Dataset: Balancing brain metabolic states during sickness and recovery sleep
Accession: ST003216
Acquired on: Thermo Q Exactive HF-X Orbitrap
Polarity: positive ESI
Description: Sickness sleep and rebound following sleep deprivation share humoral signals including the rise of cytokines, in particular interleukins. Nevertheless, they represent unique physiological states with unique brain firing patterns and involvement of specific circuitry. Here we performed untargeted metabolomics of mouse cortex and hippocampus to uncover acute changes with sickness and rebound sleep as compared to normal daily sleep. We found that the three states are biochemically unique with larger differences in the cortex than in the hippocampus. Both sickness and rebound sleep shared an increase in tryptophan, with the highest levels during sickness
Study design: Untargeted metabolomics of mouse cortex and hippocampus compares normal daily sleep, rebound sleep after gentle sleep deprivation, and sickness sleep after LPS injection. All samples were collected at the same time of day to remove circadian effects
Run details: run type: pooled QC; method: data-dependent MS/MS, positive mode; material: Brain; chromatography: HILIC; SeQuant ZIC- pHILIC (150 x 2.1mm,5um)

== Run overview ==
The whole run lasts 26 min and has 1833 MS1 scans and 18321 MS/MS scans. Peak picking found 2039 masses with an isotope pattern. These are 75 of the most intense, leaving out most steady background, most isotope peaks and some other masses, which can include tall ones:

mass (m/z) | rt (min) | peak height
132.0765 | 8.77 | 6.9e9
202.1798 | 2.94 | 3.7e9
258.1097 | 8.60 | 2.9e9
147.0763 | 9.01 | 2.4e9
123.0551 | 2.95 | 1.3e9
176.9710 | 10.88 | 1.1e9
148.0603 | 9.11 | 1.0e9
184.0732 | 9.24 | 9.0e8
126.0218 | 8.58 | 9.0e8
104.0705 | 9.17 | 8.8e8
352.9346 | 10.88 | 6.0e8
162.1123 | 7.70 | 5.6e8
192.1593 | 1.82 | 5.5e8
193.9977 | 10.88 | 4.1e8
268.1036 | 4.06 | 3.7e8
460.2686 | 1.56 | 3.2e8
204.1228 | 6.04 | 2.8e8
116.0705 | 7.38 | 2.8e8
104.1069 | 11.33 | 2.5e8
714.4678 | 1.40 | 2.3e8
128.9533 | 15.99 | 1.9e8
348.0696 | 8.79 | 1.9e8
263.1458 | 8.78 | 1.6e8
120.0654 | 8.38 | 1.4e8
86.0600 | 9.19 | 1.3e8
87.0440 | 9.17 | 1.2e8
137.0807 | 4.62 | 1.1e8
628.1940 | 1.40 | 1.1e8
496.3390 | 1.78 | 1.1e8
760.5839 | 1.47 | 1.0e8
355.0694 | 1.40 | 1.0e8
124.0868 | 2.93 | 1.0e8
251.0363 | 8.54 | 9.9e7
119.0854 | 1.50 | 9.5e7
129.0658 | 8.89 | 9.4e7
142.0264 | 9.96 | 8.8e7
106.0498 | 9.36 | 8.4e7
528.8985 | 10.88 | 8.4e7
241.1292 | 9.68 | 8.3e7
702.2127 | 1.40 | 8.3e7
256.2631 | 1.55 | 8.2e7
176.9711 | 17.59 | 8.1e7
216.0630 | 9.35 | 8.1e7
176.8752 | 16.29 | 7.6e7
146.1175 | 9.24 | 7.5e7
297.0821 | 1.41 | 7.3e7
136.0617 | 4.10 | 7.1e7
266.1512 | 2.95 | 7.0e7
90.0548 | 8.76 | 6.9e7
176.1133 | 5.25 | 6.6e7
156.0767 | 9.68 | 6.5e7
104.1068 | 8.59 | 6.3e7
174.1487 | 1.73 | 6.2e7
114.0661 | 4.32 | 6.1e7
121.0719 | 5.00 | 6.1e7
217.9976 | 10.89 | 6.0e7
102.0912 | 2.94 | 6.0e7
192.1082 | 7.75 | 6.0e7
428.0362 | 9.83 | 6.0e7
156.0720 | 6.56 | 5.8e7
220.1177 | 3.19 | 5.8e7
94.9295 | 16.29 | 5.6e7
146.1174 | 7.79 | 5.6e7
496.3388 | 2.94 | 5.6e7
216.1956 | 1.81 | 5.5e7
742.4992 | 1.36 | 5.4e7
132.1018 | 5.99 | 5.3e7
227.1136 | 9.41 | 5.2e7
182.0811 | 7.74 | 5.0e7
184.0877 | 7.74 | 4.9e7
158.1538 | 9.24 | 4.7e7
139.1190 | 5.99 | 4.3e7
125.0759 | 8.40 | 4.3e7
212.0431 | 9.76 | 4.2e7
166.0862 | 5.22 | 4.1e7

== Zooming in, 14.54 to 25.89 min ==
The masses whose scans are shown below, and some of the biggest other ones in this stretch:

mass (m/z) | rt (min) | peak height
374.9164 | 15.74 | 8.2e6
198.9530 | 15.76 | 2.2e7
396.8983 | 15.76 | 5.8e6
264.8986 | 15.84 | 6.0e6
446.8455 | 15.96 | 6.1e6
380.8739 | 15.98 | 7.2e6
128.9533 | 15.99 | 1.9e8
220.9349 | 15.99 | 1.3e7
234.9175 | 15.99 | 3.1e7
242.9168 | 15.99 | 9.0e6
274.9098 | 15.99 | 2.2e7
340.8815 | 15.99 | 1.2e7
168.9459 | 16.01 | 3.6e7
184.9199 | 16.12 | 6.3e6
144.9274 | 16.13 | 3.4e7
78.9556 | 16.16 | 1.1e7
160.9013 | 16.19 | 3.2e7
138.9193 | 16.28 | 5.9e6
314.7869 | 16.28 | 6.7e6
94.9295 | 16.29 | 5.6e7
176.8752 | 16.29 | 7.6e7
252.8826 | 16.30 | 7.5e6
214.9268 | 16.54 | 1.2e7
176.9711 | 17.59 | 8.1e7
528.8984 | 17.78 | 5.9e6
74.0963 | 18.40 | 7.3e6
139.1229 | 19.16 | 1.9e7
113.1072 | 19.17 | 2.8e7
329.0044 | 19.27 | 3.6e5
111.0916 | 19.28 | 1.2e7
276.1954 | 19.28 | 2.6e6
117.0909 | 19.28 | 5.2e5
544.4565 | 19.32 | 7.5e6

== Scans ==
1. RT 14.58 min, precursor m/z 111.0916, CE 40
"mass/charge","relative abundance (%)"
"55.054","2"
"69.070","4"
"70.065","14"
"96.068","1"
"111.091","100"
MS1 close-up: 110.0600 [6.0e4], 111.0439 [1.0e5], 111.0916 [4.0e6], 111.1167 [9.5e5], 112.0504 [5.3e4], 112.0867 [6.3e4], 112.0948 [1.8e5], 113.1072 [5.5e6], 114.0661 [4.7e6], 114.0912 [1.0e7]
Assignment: Composition C6H11N2+; not identified further.
Annotated peaks: 55.054 = C4H7+; 69.070 = C5H9+; 70.065 = C4H8N+; 111.091 = C6H11N2+ (precursor)

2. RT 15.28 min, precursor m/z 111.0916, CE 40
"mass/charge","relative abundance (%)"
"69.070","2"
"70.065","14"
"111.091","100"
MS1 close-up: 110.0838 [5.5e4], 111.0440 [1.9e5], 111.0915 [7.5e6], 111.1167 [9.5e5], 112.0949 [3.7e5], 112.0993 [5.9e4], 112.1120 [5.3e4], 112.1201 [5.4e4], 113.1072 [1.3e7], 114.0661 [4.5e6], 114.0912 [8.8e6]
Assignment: Composition C6H11N2+; not identified further. This scan alone may not settle the call.
Annotated peaks: 69.070 = C5H9+; 70.065 = C4H8N+; 111.091 = C6H11N2+ (precursor)

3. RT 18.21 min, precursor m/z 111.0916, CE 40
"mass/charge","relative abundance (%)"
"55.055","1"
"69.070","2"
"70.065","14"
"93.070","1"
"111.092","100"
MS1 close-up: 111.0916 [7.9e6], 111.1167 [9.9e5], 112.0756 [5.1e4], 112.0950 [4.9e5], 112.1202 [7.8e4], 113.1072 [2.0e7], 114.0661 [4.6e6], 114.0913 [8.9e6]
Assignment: Composition C6H11N2+; not identified further.
Annotated peaks: 69.070 = C5H9+; 70.065 = C4H8N+; 111.092 = C6H11N2+ (precursor)

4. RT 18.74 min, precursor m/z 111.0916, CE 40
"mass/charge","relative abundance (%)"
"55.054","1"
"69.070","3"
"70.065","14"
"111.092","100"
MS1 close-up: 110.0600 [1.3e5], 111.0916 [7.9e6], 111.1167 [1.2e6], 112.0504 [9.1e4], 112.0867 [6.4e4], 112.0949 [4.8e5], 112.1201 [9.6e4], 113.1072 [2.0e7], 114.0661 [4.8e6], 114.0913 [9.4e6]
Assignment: Composition C6H11N2+; not identified further.
Annotated peaks: 55.054 = C4H7+; 69.070 = C5H9+; 70.065 = C4H8N+; 111.092 = C6H11N2+ (precursor)

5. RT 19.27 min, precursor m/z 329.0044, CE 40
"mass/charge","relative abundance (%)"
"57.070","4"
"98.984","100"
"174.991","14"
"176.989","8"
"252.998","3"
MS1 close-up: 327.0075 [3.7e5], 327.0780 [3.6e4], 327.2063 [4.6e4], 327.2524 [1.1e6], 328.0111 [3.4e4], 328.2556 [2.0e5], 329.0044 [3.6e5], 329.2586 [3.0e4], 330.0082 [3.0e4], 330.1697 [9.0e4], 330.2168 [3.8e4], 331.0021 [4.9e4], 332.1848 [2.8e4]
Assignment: Level 4: C6H10N4O8P2 | [M+H]+.
Annotated peaks: 57.070 = C4H9+; 98.984 = H4O4P+; 174.991 = C2H9O5P2+

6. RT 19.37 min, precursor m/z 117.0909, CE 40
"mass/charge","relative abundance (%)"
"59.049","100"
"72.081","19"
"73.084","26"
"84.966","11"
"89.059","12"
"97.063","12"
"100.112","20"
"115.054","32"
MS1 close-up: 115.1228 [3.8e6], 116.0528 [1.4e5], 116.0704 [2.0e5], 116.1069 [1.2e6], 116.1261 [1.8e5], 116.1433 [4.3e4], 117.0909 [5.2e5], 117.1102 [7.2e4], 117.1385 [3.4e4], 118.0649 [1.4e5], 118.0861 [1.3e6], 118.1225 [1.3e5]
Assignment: Composition C6H13O2+; not identified further.

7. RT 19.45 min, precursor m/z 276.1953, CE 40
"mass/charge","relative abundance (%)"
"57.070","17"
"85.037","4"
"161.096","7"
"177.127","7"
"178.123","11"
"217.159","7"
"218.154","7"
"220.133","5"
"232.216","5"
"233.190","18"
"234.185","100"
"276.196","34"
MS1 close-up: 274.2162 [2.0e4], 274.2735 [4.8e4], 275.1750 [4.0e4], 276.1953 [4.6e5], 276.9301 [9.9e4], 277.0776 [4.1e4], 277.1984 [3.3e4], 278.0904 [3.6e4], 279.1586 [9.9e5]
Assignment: Composition C17H26NO2+; not identified further.
Annotated peaks: 57.070 = C4H9+; 161.096 = C11H13O+; 177.127 = C12H17O+; 178.123 = C11H16NO+; 217.159 = C15H21O+; 218.154 = C14H20NO+; 220.133 = C13H18NO2+; 233.190 = C16H25O+; 234.185 = C15H24NO+; 276.196 = C17H26NO2+ (precursor)

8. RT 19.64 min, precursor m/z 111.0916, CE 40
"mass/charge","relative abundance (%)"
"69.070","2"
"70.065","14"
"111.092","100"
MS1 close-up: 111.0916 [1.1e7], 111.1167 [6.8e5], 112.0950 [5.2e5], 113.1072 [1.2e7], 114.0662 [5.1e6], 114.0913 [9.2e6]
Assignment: Composition C6H11N2+; not identified further. This scan alone may not settle the call.
Annotated peaks: 69.070 = C5H9+; 70.065 = C4H8N+; 111.092 = C6H11N2+ (precursor)

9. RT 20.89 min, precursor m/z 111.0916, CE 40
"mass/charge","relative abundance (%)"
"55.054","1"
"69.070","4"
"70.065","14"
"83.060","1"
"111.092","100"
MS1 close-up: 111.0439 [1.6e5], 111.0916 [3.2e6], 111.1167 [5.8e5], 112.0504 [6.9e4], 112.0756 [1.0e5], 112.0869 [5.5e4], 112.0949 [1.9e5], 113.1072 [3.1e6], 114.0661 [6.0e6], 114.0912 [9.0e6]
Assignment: Composition C6H11N2+; not identified further.
Annotated peaks: 55.054 = C4H7+; 69.070 = C5H9+; 70.065 = C4H8N+; 83.060 = C4H7N2+; 111.092 = C6H11N2+ (precursor)

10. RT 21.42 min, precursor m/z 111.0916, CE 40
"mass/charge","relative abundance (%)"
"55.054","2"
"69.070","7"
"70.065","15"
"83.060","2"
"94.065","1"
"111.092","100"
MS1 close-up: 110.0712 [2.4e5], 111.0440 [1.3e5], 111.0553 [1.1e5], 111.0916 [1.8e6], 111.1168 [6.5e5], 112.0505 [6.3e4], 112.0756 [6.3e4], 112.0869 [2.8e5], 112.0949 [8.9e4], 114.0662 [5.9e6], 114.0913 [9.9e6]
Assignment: Composition C6H11N2+; not identified further.
Annotated peaks: 55.054 = C4H7+; 69.070 = C5H9+; 70.065 = C4H8N+; 83.060 = C4H7N2+; 94.065 = C6H8N+; 111.092 = C6H11N2+ (precursor)

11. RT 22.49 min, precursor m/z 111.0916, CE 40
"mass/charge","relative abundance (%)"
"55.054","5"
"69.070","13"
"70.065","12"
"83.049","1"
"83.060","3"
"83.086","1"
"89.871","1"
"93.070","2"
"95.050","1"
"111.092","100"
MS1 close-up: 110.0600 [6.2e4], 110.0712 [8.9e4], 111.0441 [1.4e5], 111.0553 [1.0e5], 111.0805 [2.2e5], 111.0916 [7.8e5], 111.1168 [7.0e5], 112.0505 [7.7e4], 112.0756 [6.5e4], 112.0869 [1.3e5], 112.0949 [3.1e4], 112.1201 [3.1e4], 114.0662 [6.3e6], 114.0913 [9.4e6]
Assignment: Composition C6H11N2+; not identified further.
Annotated peaks: 55.054 = C4H7+; 69.070 = C5H9+; 70.065 = C4H8N+; 83.060 = C4H7N2+; 111.092 = C6H11N2+ (precursor)

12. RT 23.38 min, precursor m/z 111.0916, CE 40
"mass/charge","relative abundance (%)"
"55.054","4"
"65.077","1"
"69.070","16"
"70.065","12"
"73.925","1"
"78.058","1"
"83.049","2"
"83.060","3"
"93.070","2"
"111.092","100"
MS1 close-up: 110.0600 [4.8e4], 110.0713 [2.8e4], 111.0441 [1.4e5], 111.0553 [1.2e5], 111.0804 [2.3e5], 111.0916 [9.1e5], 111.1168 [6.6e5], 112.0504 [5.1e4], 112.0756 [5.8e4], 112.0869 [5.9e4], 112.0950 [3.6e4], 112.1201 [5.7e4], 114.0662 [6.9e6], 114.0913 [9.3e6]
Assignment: Composition C6H11N2+; not identified further.
Annotated peaks: 55.054 = C4H7+; 69.070 = C5H9+; 70.065 = C4H8N+; 83.060 = C4H7N2+; 111.092 = C6H11N2+ (precursor)

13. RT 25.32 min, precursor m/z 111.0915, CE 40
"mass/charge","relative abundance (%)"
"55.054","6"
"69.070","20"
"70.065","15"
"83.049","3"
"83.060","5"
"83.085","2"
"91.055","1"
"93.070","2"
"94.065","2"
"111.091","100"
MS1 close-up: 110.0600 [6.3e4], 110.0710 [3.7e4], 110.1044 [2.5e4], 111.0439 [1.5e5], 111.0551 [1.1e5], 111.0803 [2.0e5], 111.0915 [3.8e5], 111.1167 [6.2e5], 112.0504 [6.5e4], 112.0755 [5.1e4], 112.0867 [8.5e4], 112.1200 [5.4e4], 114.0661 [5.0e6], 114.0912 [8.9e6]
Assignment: Composition C6H11N2+; not identified further.
Annotated peaks: 55.054 = C4H7+; 69.070 = C5H9+; 70.065 = C4H8N+; 83.060 = C4H7N2+; 94.065 = C6H8N+; 111.091 = C6H11N2+ (precursor)

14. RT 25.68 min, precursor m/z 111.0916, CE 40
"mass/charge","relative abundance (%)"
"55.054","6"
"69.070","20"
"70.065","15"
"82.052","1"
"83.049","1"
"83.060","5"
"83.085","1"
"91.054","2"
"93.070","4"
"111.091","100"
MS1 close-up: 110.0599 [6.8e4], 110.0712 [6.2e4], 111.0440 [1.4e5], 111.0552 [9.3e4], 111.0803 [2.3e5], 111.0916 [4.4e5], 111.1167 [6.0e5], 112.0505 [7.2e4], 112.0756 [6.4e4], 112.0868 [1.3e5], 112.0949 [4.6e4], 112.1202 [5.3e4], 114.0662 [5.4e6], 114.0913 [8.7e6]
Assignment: Composition C6H11N2+; not identified further.
Annotated peaks: 55.054 = C4H7+; 69.070 = C5H9+; 70.065 = C4H8N+; 83.060 = C4H7N2+; 111.091 = C6H11N2+ (precursor)

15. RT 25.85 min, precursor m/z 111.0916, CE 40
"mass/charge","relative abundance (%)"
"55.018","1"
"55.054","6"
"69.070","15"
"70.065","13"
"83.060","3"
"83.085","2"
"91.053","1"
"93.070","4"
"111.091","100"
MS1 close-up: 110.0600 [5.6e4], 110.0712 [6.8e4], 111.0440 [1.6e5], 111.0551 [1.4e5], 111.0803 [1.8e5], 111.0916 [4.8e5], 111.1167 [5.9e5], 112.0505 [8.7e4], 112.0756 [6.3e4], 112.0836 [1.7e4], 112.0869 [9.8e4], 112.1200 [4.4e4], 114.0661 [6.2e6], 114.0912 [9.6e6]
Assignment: Composition C6H11N2+; not identified further.
Annotated peaks: 55.054 = C4H7+; 69.070 = C5H9+; 70.065 = C4H8N+; 83.060 = C4H7N2+; 111.091 = C6H11N2+ (precursor)

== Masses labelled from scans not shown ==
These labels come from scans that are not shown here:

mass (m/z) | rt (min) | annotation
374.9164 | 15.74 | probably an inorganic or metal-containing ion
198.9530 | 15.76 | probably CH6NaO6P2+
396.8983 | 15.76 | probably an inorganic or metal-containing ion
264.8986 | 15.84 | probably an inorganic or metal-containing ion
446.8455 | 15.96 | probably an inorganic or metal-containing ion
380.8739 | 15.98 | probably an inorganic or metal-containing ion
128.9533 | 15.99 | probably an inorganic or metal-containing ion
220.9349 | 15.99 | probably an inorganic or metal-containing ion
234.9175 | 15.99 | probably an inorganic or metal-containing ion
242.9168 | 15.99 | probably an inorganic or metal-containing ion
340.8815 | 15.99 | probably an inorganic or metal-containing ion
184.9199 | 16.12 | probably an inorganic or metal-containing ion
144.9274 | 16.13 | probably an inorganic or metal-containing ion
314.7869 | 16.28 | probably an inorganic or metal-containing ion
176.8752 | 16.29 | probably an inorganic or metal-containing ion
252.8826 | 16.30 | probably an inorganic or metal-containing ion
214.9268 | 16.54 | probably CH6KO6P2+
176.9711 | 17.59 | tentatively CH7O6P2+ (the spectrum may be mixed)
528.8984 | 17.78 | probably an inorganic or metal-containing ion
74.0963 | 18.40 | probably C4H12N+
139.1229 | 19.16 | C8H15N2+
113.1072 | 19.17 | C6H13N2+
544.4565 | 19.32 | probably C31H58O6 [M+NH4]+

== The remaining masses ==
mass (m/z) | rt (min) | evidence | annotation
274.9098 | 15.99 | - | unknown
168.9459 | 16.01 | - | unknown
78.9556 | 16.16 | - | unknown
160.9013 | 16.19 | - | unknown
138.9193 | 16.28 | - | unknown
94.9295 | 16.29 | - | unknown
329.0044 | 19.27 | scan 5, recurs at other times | probably C6H10N4O8P2 [M+H]+ (perhaps background, or a peak's tail)
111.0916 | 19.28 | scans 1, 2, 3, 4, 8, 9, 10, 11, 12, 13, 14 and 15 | C6H11N2+
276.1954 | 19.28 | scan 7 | C17H26NO2+
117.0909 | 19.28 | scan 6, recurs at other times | probably C6H13O2+ (perhaps background, or a peak's tail)